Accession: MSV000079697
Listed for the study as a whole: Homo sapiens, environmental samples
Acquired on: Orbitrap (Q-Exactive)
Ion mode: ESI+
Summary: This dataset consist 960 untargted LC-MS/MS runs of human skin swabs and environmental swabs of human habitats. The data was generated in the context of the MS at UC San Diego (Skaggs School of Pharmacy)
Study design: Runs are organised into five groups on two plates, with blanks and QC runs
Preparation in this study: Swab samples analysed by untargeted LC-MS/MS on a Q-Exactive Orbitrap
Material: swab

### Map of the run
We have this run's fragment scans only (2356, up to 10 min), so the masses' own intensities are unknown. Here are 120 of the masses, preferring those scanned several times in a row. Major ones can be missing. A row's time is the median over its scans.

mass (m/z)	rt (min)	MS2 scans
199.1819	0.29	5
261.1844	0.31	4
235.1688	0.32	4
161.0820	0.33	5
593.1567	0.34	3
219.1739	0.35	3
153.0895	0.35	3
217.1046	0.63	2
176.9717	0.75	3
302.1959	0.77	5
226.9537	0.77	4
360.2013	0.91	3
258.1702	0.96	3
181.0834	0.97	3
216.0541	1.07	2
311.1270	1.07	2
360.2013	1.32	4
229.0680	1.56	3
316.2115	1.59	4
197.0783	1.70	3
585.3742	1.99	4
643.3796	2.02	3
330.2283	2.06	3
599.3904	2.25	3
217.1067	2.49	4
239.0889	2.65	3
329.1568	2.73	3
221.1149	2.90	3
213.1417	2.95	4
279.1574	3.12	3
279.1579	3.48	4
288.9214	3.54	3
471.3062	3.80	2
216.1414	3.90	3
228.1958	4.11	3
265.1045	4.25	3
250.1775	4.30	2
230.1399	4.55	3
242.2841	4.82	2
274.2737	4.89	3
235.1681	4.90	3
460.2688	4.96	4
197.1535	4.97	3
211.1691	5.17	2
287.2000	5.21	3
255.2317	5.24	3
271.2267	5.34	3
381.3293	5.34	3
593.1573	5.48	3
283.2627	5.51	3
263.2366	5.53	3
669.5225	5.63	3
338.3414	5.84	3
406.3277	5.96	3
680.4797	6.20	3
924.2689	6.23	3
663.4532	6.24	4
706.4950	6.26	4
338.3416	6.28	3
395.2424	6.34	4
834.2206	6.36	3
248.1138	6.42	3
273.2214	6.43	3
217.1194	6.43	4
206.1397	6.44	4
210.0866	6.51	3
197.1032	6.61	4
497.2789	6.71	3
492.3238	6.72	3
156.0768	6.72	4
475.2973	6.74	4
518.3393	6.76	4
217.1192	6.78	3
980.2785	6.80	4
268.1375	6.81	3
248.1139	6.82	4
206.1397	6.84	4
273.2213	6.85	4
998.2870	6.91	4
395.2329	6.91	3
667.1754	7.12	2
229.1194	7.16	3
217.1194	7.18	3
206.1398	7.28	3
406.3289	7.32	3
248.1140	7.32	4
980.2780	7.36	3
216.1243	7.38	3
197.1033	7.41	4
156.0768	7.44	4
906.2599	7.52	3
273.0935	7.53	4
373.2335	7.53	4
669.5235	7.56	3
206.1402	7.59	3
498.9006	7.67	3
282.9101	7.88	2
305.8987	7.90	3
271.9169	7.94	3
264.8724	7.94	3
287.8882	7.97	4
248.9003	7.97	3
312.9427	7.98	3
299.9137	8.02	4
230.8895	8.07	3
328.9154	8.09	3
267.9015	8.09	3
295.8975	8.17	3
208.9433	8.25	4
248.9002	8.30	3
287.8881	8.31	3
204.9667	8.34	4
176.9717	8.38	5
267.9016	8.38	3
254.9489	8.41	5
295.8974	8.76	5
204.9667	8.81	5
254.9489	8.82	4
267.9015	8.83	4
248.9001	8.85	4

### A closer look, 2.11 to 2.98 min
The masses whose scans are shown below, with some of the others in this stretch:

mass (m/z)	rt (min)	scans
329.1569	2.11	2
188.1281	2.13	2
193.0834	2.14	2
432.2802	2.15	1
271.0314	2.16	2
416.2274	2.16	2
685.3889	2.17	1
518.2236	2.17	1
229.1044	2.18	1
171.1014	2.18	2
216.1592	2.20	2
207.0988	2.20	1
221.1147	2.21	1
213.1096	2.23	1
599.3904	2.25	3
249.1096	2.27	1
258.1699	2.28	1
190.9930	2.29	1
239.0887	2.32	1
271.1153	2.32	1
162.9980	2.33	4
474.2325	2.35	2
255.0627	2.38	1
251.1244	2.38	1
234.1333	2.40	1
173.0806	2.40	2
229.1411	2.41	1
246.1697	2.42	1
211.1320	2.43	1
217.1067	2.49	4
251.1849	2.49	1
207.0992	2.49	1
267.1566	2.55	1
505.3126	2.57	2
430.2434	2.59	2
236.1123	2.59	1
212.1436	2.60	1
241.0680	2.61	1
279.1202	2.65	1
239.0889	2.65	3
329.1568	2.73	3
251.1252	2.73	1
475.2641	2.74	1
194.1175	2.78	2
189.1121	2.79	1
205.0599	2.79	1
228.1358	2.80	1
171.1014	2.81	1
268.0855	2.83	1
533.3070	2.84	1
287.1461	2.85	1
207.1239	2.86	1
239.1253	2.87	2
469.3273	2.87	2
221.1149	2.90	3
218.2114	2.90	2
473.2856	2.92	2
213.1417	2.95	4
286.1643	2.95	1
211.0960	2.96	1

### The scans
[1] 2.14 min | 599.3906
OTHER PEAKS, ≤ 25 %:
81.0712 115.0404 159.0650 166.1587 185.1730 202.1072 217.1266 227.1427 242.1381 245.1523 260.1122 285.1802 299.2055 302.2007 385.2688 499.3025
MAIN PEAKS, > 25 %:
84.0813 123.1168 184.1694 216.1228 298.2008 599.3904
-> Ion formula probably C31H55N2O9+. Confidence 0.67.
Annotated peaks: 84.0813 = C5H10N+; 123.1168 = C9H15+; 159.0650 = C7H11O4+; 166.1587 = C11H20N+; 184.1694 = C11H22NO+; 202.1072 = C9H16NO4+; 216.1228 = C10H18NO4+; 227.1427 = C16H19O+; 242.1381 = C12H20NO4+; 298.2008 = C16H28NO4+; 499.3025 = C25H43N2O8+; 599.3904 = C31H55N2O9+ precursor

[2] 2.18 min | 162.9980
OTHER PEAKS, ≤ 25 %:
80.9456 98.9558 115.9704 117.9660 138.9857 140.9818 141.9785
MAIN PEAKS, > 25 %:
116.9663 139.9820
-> Reads as inorganic or metal-containing ion. Confidence 0.80.

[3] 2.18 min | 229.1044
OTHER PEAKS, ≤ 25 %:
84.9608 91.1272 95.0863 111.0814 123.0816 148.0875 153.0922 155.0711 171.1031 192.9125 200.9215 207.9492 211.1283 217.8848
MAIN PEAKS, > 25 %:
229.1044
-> No formula scored well. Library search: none.

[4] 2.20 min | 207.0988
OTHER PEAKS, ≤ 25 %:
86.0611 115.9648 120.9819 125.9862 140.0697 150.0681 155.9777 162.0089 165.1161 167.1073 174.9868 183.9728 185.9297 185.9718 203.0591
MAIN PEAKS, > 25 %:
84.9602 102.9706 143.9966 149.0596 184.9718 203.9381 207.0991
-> Ion formula probably C10H16NaO3+. Another ion of the same compound would help confirm this. Some main peaks are unassigned, so the spectrum may be mixed.

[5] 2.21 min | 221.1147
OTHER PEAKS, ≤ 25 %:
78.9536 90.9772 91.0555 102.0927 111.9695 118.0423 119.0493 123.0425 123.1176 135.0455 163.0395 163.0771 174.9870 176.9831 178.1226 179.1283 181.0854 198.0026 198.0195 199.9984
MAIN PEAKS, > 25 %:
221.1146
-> Ion formula C11H18NaO3+; adduct and structure open. Another ion of the same compound would help confirm this.

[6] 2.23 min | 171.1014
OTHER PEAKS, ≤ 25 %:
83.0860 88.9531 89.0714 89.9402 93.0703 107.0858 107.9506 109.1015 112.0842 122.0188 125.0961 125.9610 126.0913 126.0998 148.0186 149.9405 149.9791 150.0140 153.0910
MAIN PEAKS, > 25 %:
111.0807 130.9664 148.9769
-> C9H15O3+; most likely C9H14O3 as [M+H]+. No structure assigned. Some main peaks are unassigned, so the spectrum may be mixed.

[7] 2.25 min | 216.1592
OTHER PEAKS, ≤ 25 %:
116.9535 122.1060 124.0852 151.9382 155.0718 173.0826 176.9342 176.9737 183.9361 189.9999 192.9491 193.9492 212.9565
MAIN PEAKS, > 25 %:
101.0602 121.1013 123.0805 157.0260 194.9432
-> C11H22NO3+; most likely C11H18O3 as [M+NH4]+. No structure assigned. Some main peaks are unassigned, so the spectrum may be mixed.

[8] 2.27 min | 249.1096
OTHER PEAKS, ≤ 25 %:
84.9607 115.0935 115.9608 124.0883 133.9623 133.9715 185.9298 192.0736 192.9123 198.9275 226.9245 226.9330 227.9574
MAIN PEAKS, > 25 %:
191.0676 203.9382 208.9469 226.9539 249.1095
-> Ion formula probably C12H18NaO4+. The call may need more than this one scan.

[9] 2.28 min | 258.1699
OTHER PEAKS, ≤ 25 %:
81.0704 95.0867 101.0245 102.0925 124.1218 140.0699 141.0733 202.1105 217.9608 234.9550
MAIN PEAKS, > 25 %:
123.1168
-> Ion formula probably C13H24NO4+. Another ion of the same compound would help confirm this. Confidence 0.84.
Annotated peaks: 81.0704 = C6H9+; 123.1168 = C9H15+

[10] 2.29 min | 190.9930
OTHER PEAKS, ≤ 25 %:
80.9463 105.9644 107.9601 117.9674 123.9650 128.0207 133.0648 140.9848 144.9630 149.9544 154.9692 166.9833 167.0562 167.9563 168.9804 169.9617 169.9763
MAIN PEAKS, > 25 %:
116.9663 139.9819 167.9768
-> Reads as inorganic or metal-containing ion. Confidence 0.80.

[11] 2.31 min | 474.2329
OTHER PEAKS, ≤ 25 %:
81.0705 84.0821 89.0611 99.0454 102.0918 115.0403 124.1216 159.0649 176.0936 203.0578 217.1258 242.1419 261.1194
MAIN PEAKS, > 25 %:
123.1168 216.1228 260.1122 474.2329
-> Ion formula probably C22H36NO10+. Confidence 0.70.
Annotated peaks: 81.0705 = C6H9+; 102.0918 = C5H12NO+; 123.1168 = C9H15+; 159.0649 = C7H11O4+; 216.1228 = C10H18NO4+; 474.2329 = C22H36NO10+ precursor

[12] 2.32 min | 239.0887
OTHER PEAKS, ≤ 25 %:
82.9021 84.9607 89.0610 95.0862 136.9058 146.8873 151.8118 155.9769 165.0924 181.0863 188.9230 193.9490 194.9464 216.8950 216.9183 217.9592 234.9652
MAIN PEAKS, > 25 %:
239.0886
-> Ion formula probably C10H16NaO5+. A better scan would help confirm this.

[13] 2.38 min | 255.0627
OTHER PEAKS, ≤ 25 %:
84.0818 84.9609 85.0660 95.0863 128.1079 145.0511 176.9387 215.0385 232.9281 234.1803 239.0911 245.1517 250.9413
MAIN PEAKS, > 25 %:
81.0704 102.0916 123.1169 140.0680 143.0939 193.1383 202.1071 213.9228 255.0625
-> Ion formula C10H16KO5+; adduct and structure open. Another ion of the same compound would help confirm this. Some main peaks are unassigned, so the spectrum may be mixed.

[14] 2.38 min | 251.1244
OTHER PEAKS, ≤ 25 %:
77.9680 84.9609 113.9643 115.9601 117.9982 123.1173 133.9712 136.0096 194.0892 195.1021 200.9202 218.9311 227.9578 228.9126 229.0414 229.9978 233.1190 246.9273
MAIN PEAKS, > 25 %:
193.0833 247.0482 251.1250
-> Ion formula probably C12H20NaO4+. A better scan would help confirm this.

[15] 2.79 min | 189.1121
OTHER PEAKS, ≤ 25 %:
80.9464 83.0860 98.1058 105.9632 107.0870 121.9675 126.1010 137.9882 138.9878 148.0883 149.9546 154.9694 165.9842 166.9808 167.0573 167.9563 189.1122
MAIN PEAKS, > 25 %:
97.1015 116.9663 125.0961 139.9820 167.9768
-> Ion formula probably C9H17O4+. Some main peaks are unassigned, so the spectrum may be mixed.

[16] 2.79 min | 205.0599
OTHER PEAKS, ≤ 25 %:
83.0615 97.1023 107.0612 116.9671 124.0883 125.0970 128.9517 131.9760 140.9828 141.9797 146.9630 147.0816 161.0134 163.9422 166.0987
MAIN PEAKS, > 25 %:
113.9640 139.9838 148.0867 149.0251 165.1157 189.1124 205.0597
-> Ion formula C6H15NaO4P+; adduct and structure open. Another ion of the same compound would help confirm this. Some main peaks are unassigned, so the spectrum may be mixed.

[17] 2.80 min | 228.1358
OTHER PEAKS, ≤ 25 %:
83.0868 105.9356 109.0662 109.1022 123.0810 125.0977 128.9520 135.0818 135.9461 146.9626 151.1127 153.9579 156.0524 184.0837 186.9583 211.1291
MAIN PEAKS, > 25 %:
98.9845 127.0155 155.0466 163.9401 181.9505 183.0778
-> Ion formula probably C8H23NO4P+. Another ion of the same compound would help confirm this. Confidence 0.59.
Annotated peaks: 98.9845 = H4O4P+; 127.0155 = C2H8O4P+; 155.0466 = C4H12O4P+ loss of C4H11N; 183.0778 = C6H16O4P+ loss of C2H7N

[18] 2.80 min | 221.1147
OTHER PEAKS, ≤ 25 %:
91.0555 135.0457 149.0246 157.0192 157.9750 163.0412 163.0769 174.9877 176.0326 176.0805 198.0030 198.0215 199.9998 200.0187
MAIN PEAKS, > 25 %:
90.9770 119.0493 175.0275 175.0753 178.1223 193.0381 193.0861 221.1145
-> Ion formula probably C11H18NaO3+. Another ion of the same compound would help confirm this. Some main peaks are unassigned, so the spectrum may be mixed.

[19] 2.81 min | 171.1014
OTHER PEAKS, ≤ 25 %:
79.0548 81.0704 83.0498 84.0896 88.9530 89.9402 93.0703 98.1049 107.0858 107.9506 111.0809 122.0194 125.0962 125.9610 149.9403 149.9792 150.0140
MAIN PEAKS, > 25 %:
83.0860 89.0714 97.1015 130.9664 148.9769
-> C9H15O3+; most likely C9H14O3 as [M+H]+. No structure assigned. Some main peaks are unassigned, so the spectrum may be mixed.

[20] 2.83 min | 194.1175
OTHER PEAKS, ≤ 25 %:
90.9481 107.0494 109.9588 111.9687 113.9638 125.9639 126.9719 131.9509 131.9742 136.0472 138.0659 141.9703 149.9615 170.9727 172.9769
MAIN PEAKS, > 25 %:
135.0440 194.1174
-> Ion formula probably C11H16NO2+. Confidence 0.85.
Annotated peaks: 107.0494 = C7H7O+ loss of C4H9NO; 135.0440 = C8H7O2+ loss of C3H9N; 194.1174 = C11H16NO2+ precursor
Structure candidates for C11H16NO2 [M]+, most likely first: 0.12 (4-carboxyphenyl)methyl-trimethylazanium, C[N+](C)(C)Cc1ccc(C(=O)O)cc1; 0.88 none of these

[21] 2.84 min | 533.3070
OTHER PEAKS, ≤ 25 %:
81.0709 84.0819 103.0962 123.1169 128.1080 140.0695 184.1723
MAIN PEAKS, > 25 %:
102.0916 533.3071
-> Small ions: 123.1169 C9H15+, 102.0916 C5H12NO+. No formula scored well. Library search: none.

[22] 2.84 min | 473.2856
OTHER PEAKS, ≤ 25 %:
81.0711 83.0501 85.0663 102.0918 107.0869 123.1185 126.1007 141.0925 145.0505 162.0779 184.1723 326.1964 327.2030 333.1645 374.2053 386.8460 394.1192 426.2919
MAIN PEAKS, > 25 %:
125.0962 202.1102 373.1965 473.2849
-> Small ions: 162.0779 C7H8N5+, 125.0962 C8H13O+, 102.0918 C5H12NO+. No formula scored well. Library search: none.

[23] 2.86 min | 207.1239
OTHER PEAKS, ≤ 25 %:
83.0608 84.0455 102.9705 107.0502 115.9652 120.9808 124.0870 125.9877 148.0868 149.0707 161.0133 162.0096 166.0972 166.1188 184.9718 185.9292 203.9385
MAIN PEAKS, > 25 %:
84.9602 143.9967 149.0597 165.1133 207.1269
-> Ion formula probably C10H15N4O+. The call may need more than this one scan. Some main peaks are unassigned, so the spectrum may be mixed.

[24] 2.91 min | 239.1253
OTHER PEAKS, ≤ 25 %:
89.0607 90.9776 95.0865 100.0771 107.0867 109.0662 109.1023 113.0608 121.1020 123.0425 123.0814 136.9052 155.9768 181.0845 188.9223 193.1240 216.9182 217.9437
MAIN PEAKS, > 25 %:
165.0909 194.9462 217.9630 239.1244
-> Ion formula probably C11H20NaO4+. The call may need more than this one scan.

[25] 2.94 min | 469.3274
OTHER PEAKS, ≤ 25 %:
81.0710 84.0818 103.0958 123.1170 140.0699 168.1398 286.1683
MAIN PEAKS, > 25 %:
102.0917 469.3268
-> Small ions: 123.1170 C9H15+, 102.0917 C5H12NO+. Formula candidates: C25H45N2O6+, score 0.09. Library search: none.

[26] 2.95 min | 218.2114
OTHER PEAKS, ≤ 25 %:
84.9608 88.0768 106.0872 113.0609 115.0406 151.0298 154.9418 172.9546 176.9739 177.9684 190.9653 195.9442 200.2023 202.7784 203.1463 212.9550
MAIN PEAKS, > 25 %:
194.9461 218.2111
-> Ion formula probably C12H28NO2+.

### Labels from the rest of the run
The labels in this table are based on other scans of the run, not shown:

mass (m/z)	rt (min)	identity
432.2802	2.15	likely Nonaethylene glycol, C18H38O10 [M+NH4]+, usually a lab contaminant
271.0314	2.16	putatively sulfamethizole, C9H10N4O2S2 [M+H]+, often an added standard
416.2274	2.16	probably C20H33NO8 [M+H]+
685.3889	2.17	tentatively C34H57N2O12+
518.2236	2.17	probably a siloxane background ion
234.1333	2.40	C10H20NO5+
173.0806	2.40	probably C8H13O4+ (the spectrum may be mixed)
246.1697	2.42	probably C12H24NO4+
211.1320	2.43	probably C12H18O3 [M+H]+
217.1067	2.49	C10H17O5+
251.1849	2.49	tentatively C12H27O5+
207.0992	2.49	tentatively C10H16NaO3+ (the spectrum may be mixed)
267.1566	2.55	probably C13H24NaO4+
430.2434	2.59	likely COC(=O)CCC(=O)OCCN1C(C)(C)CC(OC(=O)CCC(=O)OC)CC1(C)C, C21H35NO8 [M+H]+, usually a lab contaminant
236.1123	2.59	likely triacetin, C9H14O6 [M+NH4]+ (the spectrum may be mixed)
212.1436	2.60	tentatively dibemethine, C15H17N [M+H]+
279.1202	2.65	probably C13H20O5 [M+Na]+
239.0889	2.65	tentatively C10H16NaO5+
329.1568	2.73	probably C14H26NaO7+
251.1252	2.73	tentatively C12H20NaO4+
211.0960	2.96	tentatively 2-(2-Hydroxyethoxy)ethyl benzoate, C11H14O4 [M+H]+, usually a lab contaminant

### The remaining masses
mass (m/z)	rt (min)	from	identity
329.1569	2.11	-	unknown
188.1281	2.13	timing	probably [M+NH4]+ of the molecule that gives 171.1014 (C9H14O3)
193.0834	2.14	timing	probably [M+Na]+ of the molecule that gives 171.1014 (C9H14O3)
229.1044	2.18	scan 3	unknown
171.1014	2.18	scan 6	probably C9H14O3 [M+H]+ (the spectrum may be mixed)
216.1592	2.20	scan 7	probably C11H18O3 [M+NH4]+ (the spectrum may be mixed)
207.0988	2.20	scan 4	tentatively C10H16NaO3+ (the spectrum may be mixed)
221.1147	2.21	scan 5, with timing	probably [M+Na]+ of the molecule that gives 216.1592 (C11H18O3)
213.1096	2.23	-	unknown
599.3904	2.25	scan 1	tentatively C31H55N2O9+
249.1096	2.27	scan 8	tentatively C12H18NaO4+
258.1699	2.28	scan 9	tentatively C13H24NO4+
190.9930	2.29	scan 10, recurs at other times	probably an inorganic or metal-containing ion (perhaps background, or a peak's tail)
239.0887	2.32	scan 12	tentatively C10H16NaO5+
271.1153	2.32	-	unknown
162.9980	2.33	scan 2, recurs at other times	probably an inorganic or metal-containing ion (perhaps background, or a peak's tail)
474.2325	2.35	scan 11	tentatively C22H36NO10+
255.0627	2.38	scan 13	probably C10H16KO5+ (the spectrum may be mixed)
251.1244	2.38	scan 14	tentatively C12H20NaO4+
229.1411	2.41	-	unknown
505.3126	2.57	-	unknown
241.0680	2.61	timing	probably [M+Na]+ of the molecule that gives 236.1123 (likely triacetin)
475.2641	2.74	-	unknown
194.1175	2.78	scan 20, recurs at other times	tentatively C11H16NO2+ (perhaps background, or a peak's tail)
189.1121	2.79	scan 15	tentatively C9H17O4+ (the spectrum may be mixed)
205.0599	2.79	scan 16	probably C6H15NaO4P+ (the spectrum may be mixed)
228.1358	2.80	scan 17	tentatively C8H23NO4P+
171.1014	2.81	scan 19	probably C9H14O3 [M+H]+ (the spectrum may be mixed)
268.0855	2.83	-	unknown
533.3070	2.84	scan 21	unknown
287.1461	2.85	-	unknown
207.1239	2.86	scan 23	tentatively C10H15N4O+ (the spectrum may be mixed)
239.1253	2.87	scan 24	tentatively C11H20NaO4+
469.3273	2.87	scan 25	unknown
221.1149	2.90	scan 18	tentatively C11H18NaO3+ (the spectrum may be mixed)
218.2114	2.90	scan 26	tentatively C12H28NO2+
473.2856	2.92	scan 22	unknown
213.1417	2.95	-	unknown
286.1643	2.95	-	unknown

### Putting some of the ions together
- At 2.18 min, 3 masses probably come from one molecule, C9H14O3: 171.1014 [M+H]+, 193.0834 [M+Na]+ and 188.1281 [M+NH4]+.
- At 2.20 min, 2 masses probably come from one molecule, C11H18O3: 216.1592 [M+NH4]+ and 221.1147 [M+Na]+.
- At 2.59 min, 2 masses probably come from one molecule, likely triacetin (C9H14O6): 236.1123 [M+NH4]+ and 241.0680 [M+Na]+.